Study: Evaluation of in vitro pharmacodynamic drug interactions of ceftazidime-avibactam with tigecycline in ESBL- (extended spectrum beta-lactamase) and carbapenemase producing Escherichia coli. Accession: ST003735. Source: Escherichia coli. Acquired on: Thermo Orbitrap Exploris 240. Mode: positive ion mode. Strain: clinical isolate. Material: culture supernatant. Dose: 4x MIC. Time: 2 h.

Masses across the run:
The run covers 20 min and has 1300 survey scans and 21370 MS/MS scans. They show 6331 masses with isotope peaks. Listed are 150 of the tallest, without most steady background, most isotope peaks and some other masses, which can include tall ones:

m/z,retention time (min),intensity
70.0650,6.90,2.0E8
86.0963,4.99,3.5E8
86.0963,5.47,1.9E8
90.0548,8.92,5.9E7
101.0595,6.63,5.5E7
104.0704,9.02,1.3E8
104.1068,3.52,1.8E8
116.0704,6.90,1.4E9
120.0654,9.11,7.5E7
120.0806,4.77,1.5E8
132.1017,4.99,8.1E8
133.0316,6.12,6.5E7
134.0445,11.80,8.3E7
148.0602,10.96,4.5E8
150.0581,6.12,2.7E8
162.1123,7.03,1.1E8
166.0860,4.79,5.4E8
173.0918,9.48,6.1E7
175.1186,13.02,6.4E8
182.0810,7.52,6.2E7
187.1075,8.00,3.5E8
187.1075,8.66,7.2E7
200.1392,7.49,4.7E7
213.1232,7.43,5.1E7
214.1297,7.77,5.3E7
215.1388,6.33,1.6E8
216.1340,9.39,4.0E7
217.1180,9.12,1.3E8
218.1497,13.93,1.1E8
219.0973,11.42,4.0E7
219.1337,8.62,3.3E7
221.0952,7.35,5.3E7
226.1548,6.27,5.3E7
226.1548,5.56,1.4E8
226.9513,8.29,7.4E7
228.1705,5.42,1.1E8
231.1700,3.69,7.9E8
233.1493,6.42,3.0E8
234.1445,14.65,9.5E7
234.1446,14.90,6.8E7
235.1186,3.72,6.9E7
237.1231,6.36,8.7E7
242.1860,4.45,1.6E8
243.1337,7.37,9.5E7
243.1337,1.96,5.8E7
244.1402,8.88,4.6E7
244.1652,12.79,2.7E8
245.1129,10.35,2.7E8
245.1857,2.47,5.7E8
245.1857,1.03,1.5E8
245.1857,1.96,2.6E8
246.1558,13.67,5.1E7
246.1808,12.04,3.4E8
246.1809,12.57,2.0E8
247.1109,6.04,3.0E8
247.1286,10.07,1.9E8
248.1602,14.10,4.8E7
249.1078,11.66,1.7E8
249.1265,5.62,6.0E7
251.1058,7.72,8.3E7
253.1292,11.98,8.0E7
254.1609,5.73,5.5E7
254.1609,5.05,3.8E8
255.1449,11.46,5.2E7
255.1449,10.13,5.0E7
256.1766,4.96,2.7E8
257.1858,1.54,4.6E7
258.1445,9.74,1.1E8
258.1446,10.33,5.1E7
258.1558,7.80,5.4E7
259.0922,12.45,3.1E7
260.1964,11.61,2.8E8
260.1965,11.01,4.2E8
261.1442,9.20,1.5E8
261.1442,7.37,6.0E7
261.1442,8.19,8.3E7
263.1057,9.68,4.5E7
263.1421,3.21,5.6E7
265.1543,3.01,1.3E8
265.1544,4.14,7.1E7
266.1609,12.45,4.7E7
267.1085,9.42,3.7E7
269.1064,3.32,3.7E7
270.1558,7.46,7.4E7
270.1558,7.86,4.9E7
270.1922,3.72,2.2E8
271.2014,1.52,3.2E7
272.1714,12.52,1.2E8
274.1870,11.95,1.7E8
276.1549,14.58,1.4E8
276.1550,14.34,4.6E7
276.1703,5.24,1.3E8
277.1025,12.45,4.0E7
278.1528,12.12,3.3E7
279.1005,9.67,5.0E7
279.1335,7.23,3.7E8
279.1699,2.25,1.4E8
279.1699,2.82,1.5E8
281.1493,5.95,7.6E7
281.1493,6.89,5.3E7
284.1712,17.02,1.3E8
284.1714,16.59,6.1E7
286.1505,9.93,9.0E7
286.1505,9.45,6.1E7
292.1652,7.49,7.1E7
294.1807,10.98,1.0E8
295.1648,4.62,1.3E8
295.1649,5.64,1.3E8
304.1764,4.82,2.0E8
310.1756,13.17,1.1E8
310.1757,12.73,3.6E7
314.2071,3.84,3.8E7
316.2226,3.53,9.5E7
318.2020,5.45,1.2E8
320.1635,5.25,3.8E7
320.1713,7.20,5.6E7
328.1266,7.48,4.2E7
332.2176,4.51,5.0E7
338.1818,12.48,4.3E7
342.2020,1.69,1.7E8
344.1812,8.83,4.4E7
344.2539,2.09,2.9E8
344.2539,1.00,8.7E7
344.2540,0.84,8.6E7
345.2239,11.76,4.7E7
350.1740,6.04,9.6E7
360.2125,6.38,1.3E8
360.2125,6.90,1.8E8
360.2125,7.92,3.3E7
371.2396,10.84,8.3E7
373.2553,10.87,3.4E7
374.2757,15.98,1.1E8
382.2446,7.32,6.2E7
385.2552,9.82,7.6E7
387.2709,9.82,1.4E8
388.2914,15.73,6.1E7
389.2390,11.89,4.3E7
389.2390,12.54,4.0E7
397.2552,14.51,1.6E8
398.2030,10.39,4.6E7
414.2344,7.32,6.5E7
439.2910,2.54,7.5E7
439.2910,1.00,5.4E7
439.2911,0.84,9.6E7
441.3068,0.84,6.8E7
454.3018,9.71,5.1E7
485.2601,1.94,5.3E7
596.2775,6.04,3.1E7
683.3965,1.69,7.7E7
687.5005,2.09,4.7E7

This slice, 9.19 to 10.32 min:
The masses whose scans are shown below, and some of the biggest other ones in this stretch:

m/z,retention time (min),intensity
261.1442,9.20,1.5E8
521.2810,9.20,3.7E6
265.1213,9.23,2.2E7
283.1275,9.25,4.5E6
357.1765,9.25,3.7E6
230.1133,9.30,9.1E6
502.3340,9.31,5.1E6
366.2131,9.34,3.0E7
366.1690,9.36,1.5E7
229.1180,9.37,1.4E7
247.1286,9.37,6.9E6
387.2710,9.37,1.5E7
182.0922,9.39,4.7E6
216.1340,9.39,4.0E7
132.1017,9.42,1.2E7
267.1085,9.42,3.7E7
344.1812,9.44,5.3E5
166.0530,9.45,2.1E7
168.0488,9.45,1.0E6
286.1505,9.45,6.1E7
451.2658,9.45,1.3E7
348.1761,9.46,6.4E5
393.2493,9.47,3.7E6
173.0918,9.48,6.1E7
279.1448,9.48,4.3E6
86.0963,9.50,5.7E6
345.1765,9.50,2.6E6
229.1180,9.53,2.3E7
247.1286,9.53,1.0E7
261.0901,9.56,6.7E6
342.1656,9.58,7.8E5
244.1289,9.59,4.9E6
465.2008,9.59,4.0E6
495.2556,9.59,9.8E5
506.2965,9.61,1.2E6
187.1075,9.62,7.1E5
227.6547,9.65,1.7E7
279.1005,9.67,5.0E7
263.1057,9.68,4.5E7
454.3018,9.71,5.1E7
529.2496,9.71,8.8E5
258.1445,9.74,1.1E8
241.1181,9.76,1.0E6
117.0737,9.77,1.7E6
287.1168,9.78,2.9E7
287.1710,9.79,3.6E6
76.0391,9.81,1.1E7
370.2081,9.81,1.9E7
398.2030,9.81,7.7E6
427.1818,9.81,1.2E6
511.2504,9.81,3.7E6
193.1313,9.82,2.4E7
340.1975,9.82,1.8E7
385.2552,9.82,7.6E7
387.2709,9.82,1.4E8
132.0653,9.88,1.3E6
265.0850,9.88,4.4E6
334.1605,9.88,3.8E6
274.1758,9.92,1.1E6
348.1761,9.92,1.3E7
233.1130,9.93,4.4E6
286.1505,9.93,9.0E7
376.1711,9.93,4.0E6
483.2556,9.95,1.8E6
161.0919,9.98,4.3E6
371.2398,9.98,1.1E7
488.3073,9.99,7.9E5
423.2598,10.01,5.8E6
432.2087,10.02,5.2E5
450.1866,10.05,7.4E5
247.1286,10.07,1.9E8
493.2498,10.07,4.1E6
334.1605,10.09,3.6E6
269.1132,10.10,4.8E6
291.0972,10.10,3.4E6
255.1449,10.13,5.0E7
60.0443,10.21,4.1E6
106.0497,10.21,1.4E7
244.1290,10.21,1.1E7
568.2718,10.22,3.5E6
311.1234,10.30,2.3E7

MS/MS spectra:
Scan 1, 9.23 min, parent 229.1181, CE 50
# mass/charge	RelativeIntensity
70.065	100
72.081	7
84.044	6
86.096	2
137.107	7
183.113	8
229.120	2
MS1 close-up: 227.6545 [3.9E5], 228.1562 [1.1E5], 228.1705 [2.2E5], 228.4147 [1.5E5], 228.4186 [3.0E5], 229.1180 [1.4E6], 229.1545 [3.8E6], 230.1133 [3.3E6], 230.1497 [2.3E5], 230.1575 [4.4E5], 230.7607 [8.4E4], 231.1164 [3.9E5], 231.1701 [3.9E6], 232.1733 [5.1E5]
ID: Ion C10H17N2O4+, likely [M+H]+ of C10H16N2O4; structure open. Likely class: Carboxylic acids and derivatives.
Peaks: m/z 70.065 C4H8N+; m/z 72.081 C4H10N+; m/z 84.044 C4H6NO+; m/z 137.107 C8H13N2+ loss of C2H4O4; m/z 183.113 C9H15N2O2+ loss of CH2O2; m/z 229.120 C10H17N2O4+ precursor

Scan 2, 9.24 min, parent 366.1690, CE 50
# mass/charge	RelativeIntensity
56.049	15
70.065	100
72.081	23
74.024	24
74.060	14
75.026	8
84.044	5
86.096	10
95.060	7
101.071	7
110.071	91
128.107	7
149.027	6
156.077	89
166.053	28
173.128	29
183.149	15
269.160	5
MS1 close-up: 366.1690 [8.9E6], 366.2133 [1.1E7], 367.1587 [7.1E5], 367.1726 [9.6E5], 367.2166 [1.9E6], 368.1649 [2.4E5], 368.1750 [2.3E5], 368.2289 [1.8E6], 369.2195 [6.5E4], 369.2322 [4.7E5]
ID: Ion C14H28N3O6S+, likely [M+H]+ of C14H27N3O6S; structure open. Likely class: Polypeptides.
Peaks: m/z 56.049 C3H6N+; m/z 70.065 C4H8N+; m/z 72.081 C4H10N+; m/z 74.024 C2H4NO2+; m/z 74.060 C3H8NO+; m/z 84.044 C4H6NO+; m/z 86.096 C5H12N+; m/z 95.060 C5H7N2+; m/z 101.071 C4H9N2O+; m/z 110.071 C5H8N3+; m/z 128.107 C7H14NO+; m/z 149.027 C5H9O3S+; m/z 156.077 C6H10N3O2+; m/z 166.053 C5H12NO3S+; m/z 173.128 C8H17N2O2+; m/z 183.149 C10H19N2O+
Candidates for C14H27N3O6S [M+H]+, with the chance of each: CC(C)C(NC(=O)C(N)C(C)O)C(=O)NC(CCS(C)=O)C(=O)O (in silico) 0.18; other 0.82

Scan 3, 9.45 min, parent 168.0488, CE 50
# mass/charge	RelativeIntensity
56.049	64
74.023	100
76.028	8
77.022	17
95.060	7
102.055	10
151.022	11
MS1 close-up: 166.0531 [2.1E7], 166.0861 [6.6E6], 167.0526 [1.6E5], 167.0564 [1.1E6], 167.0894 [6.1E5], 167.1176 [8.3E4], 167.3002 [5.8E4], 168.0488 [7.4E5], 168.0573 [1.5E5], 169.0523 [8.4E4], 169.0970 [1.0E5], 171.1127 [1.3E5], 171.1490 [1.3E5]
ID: Precursor loses NH3 to 151.022. Low-mass fragments fit 102.055 C4H8NO2+, 74.023 C2H4NO2+, 56.049 C3H6N+. No confident formula. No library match.

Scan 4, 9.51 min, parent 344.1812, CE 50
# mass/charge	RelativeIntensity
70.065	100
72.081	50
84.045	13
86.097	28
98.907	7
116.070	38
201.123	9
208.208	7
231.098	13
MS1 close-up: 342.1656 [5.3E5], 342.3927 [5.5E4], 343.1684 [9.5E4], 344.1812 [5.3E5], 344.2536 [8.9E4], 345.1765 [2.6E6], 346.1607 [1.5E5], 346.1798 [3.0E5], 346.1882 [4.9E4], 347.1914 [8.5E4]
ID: Ion C15H26N3O6+, likely [M+H]+ of C15H25N3O6; structure open. Likely class: Polypeptides.
Peaks: m/z 70.065 C4H8N+; m/z 72.081 C4H10N+; m/z 84.045 C4H6NO+; m/z 86.097 C5H12N+; m/z 116.070 C5H10NO2+; m/z 201.123 C9H17N2O3+; m/z 231.098 C9H15N2O5+
Candidates for C15H25N3O6 [M+H]+, with the chance of each: Ile-Asp-Pro, CCC(C)C(N)C(=O)NC(CC(=O)O)C(=O)N1CCCC1C(=O)O 0.49; Leu-Asp-Pro, CC(C)CC(N)C(=O)NC(CC(=O)O)C(=O)N1CCCC1C(=O)O 0.11; other 0.40

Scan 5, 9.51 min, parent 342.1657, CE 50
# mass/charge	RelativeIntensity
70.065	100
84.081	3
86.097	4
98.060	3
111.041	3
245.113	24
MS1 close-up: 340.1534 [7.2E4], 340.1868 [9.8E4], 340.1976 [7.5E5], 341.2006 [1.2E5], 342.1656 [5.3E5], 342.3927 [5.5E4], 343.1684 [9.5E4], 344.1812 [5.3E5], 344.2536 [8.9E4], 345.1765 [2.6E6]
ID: Ion C15H24N3O6+, likely [M+H]+ of C15H23N3O6; structure open.
Peaks: m/z 70.065 C4H8N+; m/z 245.113 C10H17N2O5+ loss of C5H7NO
Candidates for C15H23N3O6 [M+H]+, with the chance of each: Pro-Pro-Glu, O=C(O)CCC(NC(=O)C1CCCN1C(=O)C1CCCN1)C(=O)O 0.19; O=C(O)CC(NC(=O)C1CCN(C(=O)C2CCCN2)CC1)C(=O)O (in silico) 0.06; other 0.75

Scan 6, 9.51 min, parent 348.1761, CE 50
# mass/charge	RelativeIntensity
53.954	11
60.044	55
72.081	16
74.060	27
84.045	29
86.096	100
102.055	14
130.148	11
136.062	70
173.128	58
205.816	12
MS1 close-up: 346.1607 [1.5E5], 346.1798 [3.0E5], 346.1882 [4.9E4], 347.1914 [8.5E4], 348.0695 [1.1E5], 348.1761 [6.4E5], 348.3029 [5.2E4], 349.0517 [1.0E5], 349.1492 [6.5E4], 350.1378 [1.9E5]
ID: Ion C14H26N3O7+, likely [M+H]+ of C14H25N3O7; structure open.
Peaks: m/z 60.044 C2H6NO+; m/z 72.081 C4H10N+; m/z 74.060 C3H8NO+; m/z 84.045 C4H6NO+; m/z 86.096 C5H12N+; m/z 102.055 C4H8NO2+; m/z 173.128 C8H17N2O2+
Candidates for C14H25N3O7 [M+H]+, with the chance of each: Ser-Leu-Glu, CC(C)CC(NC(=O)C(N)CO)C(=O)NC(CCC(=O)O)C(=O)O 0.08; Leu-Ser-Glu, CC(C)CC(N)C(=O)NC(CO)C(=O)NC(CCC(=O)O)C(=O)O 0.05; other 0.87

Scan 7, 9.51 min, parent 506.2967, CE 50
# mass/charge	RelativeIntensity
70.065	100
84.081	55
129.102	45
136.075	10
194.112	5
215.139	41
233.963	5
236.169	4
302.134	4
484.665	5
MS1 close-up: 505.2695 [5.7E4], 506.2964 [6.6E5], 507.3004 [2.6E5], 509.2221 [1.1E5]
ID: Ion C25H40N5O6+, likely [M+H]+ of C25H39N5O6; structure open. Likely class: Polypeptides.
Peaks: m/z 70.065 C4H8N+; m/z 84.081 C5H10N+; m/z 129.102 C6H13N2O+; m/z 136.075 C8H10NO+; m/z 215.139 C10H19N2O3+; m/z 302.134 C12H20N3O6+
Candidates for C25H39N5O6 [M+H]+, with the chance of each: CC(C)C(NC(=O)C1CCCN1C(=O)C(Cc1ccc(O)cc1)NC(=O)C(N)CCCCN)C(=O)O (in silico) 0.10; CC(C)C(NC(=O)C1CCCN1C(=O)C(CCCCN)NC(=O)C(N)Cc1ccc(O)cc1)C(=O)O (in silico) 0.06; other 0.84

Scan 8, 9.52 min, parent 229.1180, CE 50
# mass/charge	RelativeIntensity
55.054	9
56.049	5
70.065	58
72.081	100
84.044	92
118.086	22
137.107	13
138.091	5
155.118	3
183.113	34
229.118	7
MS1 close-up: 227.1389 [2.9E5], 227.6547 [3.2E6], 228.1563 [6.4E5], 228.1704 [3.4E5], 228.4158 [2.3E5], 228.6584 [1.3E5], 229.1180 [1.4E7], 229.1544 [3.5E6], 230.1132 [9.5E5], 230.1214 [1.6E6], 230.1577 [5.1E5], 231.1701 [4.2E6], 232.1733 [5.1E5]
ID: The ion is C10H17N2O4+. Likely class: Carboxylic acids and derivatives.
Peaks: m/z 55.054 C4H7+; m/z 56.049 C3H6N+; m/z 70.065 C4H8N+; m/z 72.081 C4H10N+; m/z 84.044 C4H6NO+; m/z 118.086 C5H12NO2+; m/z 137.107 C8H13N2+ loss of C2H4O4; m/z 138.091 C8H12NO+ loss of C2H5NO3; m/z 183.113 C9H15N2O2+ loss of CH2O2; m/z 229.118 C10H17N2O4+ precursor
Candidates for C10H16N2O4 [M+H]+, with the chance of each: Pyroglutamylvaline, CC(C)C(NC(=O)C1CCC(=O)N1)C(=O)O 0.29; 3-(3,6-dioxo-5-propan-2-ylpiperazin-2-yl)propanoic acid, CC(C)C1NC(=O)C(CCC(=O)O)NC1=O 0.07; other 0.64

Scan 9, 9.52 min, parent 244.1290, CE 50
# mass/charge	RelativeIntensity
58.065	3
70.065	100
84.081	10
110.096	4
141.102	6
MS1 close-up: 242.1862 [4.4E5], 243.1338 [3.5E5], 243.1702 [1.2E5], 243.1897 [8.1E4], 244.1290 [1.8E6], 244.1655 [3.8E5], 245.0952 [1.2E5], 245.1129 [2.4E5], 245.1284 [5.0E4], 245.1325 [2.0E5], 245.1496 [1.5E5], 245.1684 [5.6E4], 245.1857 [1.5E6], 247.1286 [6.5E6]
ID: The ion is C10H18N3O4+.
Peaks: m/z 70.065 C4H8N+; m/z 84.081 C5H10N+; m/z 141.102 C7H13N2O+

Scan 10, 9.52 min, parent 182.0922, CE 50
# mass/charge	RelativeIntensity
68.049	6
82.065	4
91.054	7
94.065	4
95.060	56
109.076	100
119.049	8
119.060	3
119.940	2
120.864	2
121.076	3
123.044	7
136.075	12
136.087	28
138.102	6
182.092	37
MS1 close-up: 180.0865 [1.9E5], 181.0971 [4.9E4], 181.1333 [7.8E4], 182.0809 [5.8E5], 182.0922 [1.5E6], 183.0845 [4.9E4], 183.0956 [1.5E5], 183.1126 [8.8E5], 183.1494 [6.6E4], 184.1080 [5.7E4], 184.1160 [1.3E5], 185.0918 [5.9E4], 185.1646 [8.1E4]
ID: Ion C8H12N3O2+, likely [M+H]+ of C8H11N3O2; structure open. Likely class: Carboxylic acids and derivatives.
Peaks: m/z 68.049 C4H6N+; m/z 82.065 C5H8N+; m/z 91.054 C7H7+ loss of CH5N3O2; m/z 95.060 C5H7N2+ loss of C3H5NO2; m/z 109.076 C6H9N2+ loss of C2H3NO2; m/z 123.044 C7H7O2+ loss of CH5N3; m/z 136.087 C7H10N3+ loss of CH2O2; m/z 138.102 C7H12N3+ loss of CO2; m/z 182.092 C8H12N3O2+ precursor
Candidates for C8H11N3O2 [M+H]+, with the chance of each: CC1NC(C(=O)O)Cc2[nH]cnc21 0.20; CC1(C(=O)O)Cc2nc[nH]c2CN1 0.10; CC1(C(=O)O)NCCc2[nH]cnc21 0.04; Cn1cnc2c1CC(C(=O)O)NC2 0.03; other 0.63

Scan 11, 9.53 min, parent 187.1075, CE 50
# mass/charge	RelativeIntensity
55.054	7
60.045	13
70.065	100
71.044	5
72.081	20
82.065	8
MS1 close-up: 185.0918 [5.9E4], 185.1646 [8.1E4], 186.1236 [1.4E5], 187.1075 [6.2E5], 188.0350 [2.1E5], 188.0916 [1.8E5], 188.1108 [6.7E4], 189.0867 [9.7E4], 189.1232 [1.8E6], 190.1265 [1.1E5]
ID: The ion is C8H15N2O3+. Likely class: Carboxylic acids and derivatives. Possibly formed in the source.
Peaks: m/z 55.054 C4H7+; m/z 60.045 C2H6NO+; m/z 70.065 C4H8N+; m/z 72.081 C4H10N+; m/z 82.065 C5H8N+

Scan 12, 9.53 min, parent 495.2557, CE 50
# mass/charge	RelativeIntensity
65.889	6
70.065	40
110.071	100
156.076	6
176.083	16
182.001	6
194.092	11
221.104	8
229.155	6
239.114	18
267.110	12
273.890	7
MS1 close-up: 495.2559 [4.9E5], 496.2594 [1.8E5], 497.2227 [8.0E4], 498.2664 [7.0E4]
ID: Ion C22H35N6O7+, likely [M+H]+ of C22H34N6O7; structure open. Likely class: Polypeptides.
Peaks: m/z 70.065 C4H8N+; m/z 110.071 C5H8N3+; m/z 156.076 C6H10N3O2+; m/z 176.083 C11H12O2+•; m/z 194.092 C9H12N3O2+; m/z 229.155 C11H21N2O3+; m/z 239.114 C10H15N4O3+; m/z 267.110 C13H17NO5+•

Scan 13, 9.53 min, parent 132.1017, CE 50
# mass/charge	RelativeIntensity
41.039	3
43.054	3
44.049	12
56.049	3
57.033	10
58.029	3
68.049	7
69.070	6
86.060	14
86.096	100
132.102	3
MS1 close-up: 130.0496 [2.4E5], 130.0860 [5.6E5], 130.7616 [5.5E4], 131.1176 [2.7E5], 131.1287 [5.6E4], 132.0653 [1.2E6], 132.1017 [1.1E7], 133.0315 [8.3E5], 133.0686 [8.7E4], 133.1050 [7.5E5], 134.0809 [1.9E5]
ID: Tentative: Leucine (C6H13NO2, [M+H]+), CC(C)CC(N)C(=O)O, or a close isomer. Alternative with the same formula: Norleucine (CCCCC(N)C(=O)O). Class: Organic acids and derivatives / Carboxylic acids and derivatives.
Peaks: m/z 41.039 C3H5+ loss of C3H9NO2; m/z 43.054 C3H7+ loss of C3H7NO2; m/z 44.049 C2H6N+ loss of C4H8O2; m/z 69.070 C5H9+ loss of CH5NO2; m/z 86.096 C5H12N+ loss of CH2O2; m/z 132.102 C6H14NO2+ precursor

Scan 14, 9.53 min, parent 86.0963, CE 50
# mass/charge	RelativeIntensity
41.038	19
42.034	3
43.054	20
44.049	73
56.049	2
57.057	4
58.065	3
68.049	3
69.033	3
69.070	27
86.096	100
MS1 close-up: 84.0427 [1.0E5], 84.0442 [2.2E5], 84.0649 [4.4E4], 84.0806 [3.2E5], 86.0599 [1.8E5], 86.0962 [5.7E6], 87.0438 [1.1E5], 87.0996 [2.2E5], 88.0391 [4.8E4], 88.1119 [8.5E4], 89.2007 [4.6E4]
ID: The ion is C5H12N+. Possibly formed in the source.
Peaks: m/z 41.038 C3H5+ loss of C2H7N; m/z 42.034 C2H4N+ loss of C3H8; m/z 43.054 C3H7+ loss of C2H5N; m/z 44.049 C2H6N+ loss of C3H6; m/z 58.065 C3H8N+ loss of C2H4; m/z 69.070 C5H9+ loss of NH3; m/z 86.096 C5H12N+ precursor

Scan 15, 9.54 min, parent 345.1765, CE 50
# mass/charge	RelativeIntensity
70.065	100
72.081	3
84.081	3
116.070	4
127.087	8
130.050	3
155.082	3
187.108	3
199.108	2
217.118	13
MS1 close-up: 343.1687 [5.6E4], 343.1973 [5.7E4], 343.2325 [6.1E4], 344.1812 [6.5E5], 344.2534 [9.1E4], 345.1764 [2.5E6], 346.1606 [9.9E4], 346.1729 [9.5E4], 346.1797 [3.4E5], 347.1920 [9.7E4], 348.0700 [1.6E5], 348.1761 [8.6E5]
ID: Ion C14H25N4O6+, likely [M+H]+ of C14H24N4O6; structure open. Likely class: Polypeptides.
Peaks: m/z 70.065 C4H8N+; m/z 127.087 C6H11N2O+; m/z 217.118 C9H17N2O4+
Candidates for C14H24N4O6 [M+H]+, with the chance of each: CC(N)C(=O)NCC(=O)N1CCCC1C(=O)NC(C(=O)O)C(C)O (in silico) 0.09; CC(NC(=O)CN)C(=O)N1CCCC1C(=O)NC(C(=O)O)C(C)O (in silico) 0.04; other 0.87

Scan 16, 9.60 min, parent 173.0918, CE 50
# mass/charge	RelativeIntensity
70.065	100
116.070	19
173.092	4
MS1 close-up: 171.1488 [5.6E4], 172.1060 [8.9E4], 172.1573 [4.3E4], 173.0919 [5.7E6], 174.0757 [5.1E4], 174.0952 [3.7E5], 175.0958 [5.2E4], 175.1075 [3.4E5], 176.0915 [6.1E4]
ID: Glycyl-L-proline, NCC(=O)N1CCCC1C(=O)O or a close isomer (C7H12N2O3, [M+H]+). Likely class: Carboxylic acids and derivatives.
Peaks: m/z 70.065 C4H8N+; m/z 116.070 C5H10NO2+ loss of C2H3NO; m/z 173.092 C7H13N2O3+ precursor

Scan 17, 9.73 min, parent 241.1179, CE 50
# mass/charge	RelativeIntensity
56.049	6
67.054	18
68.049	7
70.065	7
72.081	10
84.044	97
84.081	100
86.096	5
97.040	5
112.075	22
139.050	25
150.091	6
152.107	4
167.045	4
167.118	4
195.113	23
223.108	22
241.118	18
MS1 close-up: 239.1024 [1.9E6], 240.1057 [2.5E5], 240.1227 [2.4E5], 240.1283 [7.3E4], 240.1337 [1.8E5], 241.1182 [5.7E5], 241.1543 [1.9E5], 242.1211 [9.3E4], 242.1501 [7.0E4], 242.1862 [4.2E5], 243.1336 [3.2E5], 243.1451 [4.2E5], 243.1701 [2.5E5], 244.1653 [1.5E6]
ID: The ion is C11H17N2O4+. Likely class: Carboxylic acids and derivatives.
Peaks: m/z 56.049 C3H6N+; m/z 67.054 C5H7+; m/z 68.049 C4H6N+; m/z 70.065 C4H8N+; m/z 72.081 C4H10N+; m/z 84.044 C4H6NO+; m/z 84.081 C5H10N+; m/z 86.096 C5H12N+; m/z 97.040 C4H5N2O+; m/z 112.075 C6H10NO+; m/z 139.050 C6H7N2O2+; m/z 150.091 C9H12NO+ loss of C2H5NO3; m/z 167.045 C7H7N2O3+ loss of C4H10O; m/z 195.113 C10H15N2O2+ loss of CH2O2; m/z 223.108 C11H15N2O3+ loss of H2O; m/z 241.118 C11H17N2O4+ precursor

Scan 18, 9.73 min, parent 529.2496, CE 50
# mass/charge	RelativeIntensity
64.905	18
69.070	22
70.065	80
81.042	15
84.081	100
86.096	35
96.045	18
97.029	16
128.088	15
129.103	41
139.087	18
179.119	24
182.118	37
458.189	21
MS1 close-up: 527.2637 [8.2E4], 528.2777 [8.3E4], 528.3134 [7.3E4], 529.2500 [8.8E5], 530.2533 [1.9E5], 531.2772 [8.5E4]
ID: Ion C32H34FN2O4+; neutral C32H33FN2O4, RDBE 17; structure open.
Peaks: m/z 69.070 C5H9+; m/z 70.065 C4H8N+; m/z 84.081 C5H10N+; m/z 86.096 C5H12N+; m/z 129.103 C6H13N2O+; m/z 179.119 C7H16FN2O2+; m/z 458.189 C29H27FO4+•

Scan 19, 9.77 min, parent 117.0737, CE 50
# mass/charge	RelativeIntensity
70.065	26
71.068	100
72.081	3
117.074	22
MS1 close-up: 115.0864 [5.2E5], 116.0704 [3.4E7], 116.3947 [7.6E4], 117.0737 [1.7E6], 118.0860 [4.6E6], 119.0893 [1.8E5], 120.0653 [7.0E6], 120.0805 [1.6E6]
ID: Precursor loses CH2O2 to 71.068. No confident formula. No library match.

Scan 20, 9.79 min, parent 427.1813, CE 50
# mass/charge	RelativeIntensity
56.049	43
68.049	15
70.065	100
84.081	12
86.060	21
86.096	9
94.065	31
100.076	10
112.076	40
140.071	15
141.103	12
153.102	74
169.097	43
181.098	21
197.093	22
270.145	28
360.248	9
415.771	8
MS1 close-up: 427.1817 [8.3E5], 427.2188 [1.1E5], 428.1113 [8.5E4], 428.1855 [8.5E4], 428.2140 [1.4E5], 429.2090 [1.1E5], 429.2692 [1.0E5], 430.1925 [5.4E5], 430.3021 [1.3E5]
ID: Low-mass fragments fit 169.097 C8H13N2O2+, 153.102 C8H13N2O+, 112.076 C6H10NO+, 100.076 C5H10NO+, 94.065 C6H8N+, 86.096 C5H12N+, 86.060 C4H8NO+, 84.081 C5H10N+, 70.065 C4H8N+, 68.049 C4H6N+, 56.049 C3H6N+. Possible markers: 70.065 (proline immonium). No confident formula. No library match.

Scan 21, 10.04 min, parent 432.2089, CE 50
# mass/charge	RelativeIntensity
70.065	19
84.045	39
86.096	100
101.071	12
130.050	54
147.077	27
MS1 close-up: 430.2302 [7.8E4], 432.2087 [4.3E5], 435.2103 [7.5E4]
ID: Low-mass fragments fit 147.077 C5H11N2O3+, 130.050 C5H8NO3+, 101.071 C4H9N2O+, 86.096 C5H12N+, 84.045 C4H6NO+, 70.065 C4H8N+. Possible markers: 86.096 (leucine or isoleucine immonium), 84.045 (glutamate or glutamine fragment), 70.065 (proline immonium). No confident formula. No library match.

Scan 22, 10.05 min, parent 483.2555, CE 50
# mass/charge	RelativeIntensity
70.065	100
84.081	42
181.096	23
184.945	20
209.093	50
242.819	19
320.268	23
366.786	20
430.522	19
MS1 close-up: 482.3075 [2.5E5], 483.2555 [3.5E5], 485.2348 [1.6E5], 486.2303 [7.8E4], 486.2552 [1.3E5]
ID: Ion C21H35N6O7+, likely [M+H]+ of C21H34N6O7; structure open. Likely class: Polypeptides. A better scan would help confirm this.
Peaks: m/z 70.065 C4H8N+; m/z 84.081 C5H10N+; m/z 181.096 C9H13N2O2+; m/z 209.093 C10H13N2O3+; m/z 320.268 C17H32N6+•
Candidates for C21H34N6O7 [M+H]+, with the chance of each: CC(NC(=O)CNC(=O)C1CCCN1C(=O)C1CCC(=O)N1)C(=O)NC(CCCCN)C(=O)O (in silico) 0.17; other 0.83

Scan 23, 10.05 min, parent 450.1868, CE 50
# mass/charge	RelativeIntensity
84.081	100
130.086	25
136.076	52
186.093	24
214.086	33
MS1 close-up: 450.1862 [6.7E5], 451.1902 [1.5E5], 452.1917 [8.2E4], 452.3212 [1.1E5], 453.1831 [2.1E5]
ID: Low-mass fragments fit 136.076 C8H10NO+, 130.086 C6H12NO2+, 84.081 C5H10N+. Possible markers: 136.076 (tyrosine immonium), 84.081 (lysine or pipecolate immonium). No confident formula. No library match.

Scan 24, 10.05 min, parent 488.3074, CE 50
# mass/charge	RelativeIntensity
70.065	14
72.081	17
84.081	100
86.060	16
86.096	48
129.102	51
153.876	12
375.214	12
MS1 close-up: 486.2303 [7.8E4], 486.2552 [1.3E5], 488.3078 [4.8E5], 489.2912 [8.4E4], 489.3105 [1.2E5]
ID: Ion C22H42N5O7+, likely [M+H]+ of C22H41N5O7; structure open. A better scan would help confirm this.
Peaks: m/z 70.065 C4H8N+; m/z 72.081 C4H10N+; m/z 84.081 C5H10N+; m/z 86.060 C4H8NO+; m/z 86.096 C5H12N+; m/z 129.102 C6H13N2O+; m/z 375.214 C20H29N3O4+•

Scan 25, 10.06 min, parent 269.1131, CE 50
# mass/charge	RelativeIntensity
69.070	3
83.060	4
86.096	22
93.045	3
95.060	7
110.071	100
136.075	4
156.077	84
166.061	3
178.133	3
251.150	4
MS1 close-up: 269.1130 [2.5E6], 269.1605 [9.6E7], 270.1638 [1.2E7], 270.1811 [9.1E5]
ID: Low-mass fragments fit 110.071 C5H8N3+, 95.060 C5H7N2+, 86.096 C5H12N+. Possible markers: 110.071 (histidine immonium), 86.096 (leucine or isoleucine immonium). No confident formula. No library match. The spectrum may be mixed.

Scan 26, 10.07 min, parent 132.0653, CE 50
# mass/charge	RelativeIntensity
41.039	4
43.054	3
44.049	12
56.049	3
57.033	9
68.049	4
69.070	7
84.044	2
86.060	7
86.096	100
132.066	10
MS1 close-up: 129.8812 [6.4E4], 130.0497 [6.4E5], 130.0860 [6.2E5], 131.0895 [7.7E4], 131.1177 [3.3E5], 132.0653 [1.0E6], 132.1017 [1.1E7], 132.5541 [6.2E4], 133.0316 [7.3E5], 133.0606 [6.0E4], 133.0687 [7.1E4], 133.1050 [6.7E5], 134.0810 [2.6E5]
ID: The ion is C5H10NO3+. Some main peaks are unassigned, so the spectrum may be mixed. The spectrum may be mixed.

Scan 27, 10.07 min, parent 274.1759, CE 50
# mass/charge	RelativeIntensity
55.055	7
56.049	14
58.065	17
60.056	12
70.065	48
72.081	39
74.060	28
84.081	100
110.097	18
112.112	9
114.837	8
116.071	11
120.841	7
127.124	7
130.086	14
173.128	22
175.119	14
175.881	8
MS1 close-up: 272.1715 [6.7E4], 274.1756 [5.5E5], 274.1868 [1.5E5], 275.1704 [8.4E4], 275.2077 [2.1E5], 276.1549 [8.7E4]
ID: Ion formula probably C12H24N3O4+.
Peaks: m/z 55.055 C4H7+; m/z 56.049 C3H6N+; m/z 58.065 C3H8N+; m/z 70.065 C4H8N+; m/z 72.081 C4H10N+; m/z 74.060 C3H8NO+; m/z 84.081 C5H10N+; m/z 110.097 C7H12N+; m/z 112.112 C7H14N+; m/z 116.071 C5H10NO2+; m/z 130.086 C6H12NO2+; m/z 173.128 C8H17N2O2+

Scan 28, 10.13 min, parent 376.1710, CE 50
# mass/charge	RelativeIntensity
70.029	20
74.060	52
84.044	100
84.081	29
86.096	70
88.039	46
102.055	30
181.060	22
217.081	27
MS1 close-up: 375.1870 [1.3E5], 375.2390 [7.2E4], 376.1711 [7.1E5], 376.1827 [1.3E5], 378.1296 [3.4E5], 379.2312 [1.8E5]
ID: Ion C15H26N3O8+, likely [M+H]+ of C15H25N3O8; structure open. Likely class: Polypeptides.
Peaks: m/z 70.029 C3H4NO+; m/z 74.060 C3H8NO+; m/z 84.044 C4H6NO+; m/z 84.081 C5H10N+; m/z 86.096 C5H12N+; m/z 88.039 C3H6NO2+; m/z 102.055 C4H8NO2+; m/z 217.081 C8H13N2O5+

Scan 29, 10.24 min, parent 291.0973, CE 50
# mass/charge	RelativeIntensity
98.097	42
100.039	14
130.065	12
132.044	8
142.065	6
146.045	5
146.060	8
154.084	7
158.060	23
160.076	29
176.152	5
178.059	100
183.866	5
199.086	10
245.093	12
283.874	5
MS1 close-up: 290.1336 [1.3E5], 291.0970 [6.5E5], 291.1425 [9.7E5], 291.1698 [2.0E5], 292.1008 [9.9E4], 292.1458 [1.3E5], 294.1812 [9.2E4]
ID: Ion C14H15N2O5+, likely [M+H]+ of C14H14N2O5; structure open. Likely class: Carboxylic acids and derivatives. The spectrum may be mixed.
Peaks: m/z 100.039 C4H6NO2+; m/z 130.065 C9H8N+; m/z 132.044 C8H6NO+; m/z 142.065 C10H8N+; m/z 146.045 C5H8NO4+; m/z 146.060 C9H8NO+; m/z 158.060 C10H8NO+; m/z 160.076 C10H10NO+; m/z 199.086 C12H11N2O+ loss of C2H4O4

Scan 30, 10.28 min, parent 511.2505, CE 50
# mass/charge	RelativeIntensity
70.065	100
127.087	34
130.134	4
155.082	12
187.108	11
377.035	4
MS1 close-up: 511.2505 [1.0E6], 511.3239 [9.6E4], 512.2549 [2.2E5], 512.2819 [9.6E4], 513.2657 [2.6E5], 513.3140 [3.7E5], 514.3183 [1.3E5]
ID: [M+H]+ of C22H34N6O8; a weak lead is CC(NC(=O)C1CCCN1C(=O)CNC(=O)C1CC(O)CN1C(=O)C1CCCN1C(=O)CN)C(=O)O or something close to it. Likely class: Polypeptides.
Peaks: m/z 70.065 C4H8N+; m/z 127.087 C6H11N2O+; m/z 155.082 C7H11N2O2+; m/z 187.108 C8H15N2O3+

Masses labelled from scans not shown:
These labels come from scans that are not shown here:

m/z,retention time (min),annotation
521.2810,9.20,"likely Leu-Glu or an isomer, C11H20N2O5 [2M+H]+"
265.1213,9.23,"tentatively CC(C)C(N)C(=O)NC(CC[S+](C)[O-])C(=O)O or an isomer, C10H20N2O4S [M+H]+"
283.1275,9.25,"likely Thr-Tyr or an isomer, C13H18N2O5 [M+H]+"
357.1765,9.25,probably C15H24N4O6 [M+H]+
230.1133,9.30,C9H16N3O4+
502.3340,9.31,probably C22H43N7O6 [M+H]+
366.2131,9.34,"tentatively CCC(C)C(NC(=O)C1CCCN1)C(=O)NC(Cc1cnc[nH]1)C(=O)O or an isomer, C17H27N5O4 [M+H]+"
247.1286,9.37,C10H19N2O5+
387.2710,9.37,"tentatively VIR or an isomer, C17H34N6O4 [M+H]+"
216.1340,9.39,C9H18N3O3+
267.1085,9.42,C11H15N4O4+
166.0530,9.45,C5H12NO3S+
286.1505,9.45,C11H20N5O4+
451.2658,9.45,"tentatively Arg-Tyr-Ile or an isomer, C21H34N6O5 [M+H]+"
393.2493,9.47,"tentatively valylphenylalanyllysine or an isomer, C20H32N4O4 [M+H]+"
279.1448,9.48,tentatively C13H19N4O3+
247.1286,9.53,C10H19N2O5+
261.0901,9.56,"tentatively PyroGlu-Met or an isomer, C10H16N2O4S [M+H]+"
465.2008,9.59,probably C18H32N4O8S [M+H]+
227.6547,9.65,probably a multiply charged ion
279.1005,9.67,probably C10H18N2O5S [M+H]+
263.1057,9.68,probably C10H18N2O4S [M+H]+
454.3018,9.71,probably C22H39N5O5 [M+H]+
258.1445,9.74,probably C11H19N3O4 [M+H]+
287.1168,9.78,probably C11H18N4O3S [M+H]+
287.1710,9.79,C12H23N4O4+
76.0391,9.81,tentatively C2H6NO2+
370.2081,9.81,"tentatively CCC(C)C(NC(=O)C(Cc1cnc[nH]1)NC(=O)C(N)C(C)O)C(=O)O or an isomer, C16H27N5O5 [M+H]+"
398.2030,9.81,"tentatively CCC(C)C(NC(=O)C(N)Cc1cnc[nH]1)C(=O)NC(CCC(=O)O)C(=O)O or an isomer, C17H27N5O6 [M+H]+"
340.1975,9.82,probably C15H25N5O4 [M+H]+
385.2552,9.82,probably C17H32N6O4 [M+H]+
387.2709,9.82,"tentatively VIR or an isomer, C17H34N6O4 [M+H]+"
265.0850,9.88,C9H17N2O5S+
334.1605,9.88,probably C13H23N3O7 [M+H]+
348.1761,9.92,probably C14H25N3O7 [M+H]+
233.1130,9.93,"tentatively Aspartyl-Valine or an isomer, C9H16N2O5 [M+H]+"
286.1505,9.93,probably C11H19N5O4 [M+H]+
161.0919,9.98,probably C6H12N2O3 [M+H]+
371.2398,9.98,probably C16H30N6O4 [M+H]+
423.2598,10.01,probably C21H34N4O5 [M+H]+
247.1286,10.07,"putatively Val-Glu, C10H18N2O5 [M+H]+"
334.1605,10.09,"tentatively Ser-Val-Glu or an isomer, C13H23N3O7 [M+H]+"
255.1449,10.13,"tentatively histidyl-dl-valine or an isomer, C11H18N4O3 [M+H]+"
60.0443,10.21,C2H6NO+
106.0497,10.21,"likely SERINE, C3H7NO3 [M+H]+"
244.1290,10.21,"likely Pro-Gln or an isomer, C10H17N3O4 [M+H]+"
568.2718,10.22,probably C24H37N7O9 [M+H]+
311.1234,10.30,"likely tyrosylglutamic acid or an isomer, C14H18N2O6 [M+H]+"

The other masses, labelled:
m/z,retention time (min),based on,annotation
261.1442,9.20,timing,probably [M+H]+ of the molecule that gives 521.2810 (likely Leu-Glu or an isomer)
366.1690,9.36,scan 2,probably C14H27N3O6S [M+H]+
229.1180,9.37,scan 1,probably C10H16N2O4 [M+H]+
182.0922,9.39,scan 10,probably C8H11N3O2 [M+H]+
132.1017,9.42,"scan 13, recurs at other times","tentatively Leucine or an isomer, C6H13NO2 [M+H]+ (perhaps background, or a peak's tail)"
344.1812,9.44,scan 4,probably C15H25N3O6 [M+H]+
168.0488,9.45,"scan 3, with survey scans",probably an isotope peak of 166.0530
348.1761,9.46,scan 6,probably C14H25N3O7 [M+H]+
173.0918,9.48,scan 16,"Glycyl-L-proline or an isomer, C7H12N2O3 [M+H]+"
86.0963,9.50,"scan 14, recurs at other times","C5H12N+ (perhaps background, or a peak's tail)"
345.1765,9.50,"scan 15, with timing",probably [2M+H]+ of the molecule that gives 173.0918 (Glycyl-L-proline or an isomer)
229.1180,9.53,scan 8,C10H17N2O4+
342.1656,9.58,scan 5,probably C15H23N3O6 [M+H]+
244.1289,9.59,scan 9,C10H18N3O4+
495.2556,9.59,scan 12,probably C22H34N6O7 [M+H]+
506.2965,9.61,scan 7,probably C25H39N5O6 [M+H]+
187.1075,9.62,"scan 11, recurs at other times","C8H15N2O3+ (perhaps background, or a peak's tail)"
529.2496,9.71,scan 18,C32H34FN2O4+
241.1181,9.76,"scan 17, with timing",probably [M+H-NH3]+ of the molecule that gives 258.1445 (C11H19N3O4)
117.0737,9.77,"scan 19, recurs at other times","unassigned (perhaps background, or a peak's tail)"
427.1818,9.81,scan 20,unassigned
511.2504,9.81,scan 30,"tentatively CC(NC(=O)C1CCCN1C(=O)CNC(=O)C1CC(O)CN1C(=O)C1CCCN1C(=O)CN)C(=O)O or an isomer, C22H34N6O8 [M+H]+"
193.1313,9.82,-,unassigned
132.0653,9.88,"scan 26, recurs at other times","probably C5H10NO3+ (the spectrum may be mixed) (perhaps background, or a peak's tail)"
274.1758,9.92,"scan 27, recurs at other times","tentatively C12H24N3O4+ (perhaps background, or a peak's tail)"
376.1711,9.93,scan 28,probably C15H25N3O8 [M+H]+
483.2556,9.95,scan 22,probably C21H34N6O7 [M+H]+
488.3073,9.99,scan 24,probably C22H41N5O7 [M+H]+
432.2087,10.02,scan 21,unassigned
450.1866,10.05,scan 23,unassigned
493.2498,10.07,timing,probably [2M+H]+ of the molecule that gives 247.1286 (putatively Val-Glu)
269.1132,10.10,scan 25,unassigned
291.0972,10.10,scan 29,probably C14H14N2O5 [M+H]+ (the spectrum may be mixed)

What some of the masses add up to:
- At 9.20 min, 2 masses probably come from one molecule, likely Leu-Glu or an isomer (C11H20N2O5): 521.2810 [2M+H]+ and 261.1442 [M+H]+.
- At 9.48 min, 2 masses probably come from one molecule, Glycyl-L-proline or an isomer (C7H12N2O3): 173.0918 [M+H]+ and 345.1765 [2M+H]+.
- At 9.74 min, 2 masses probably come from one molecule, C11H19N3O4: 258.1445 [M+H]+ and 241.1181 [M+H-NH3]+.
- At 10.07 min, 2 masses probably come from one molecule, putatively Val-Glu (C10H18N2O5): 247.1286 [M+H]+ and 493.2498 [2M+H]+.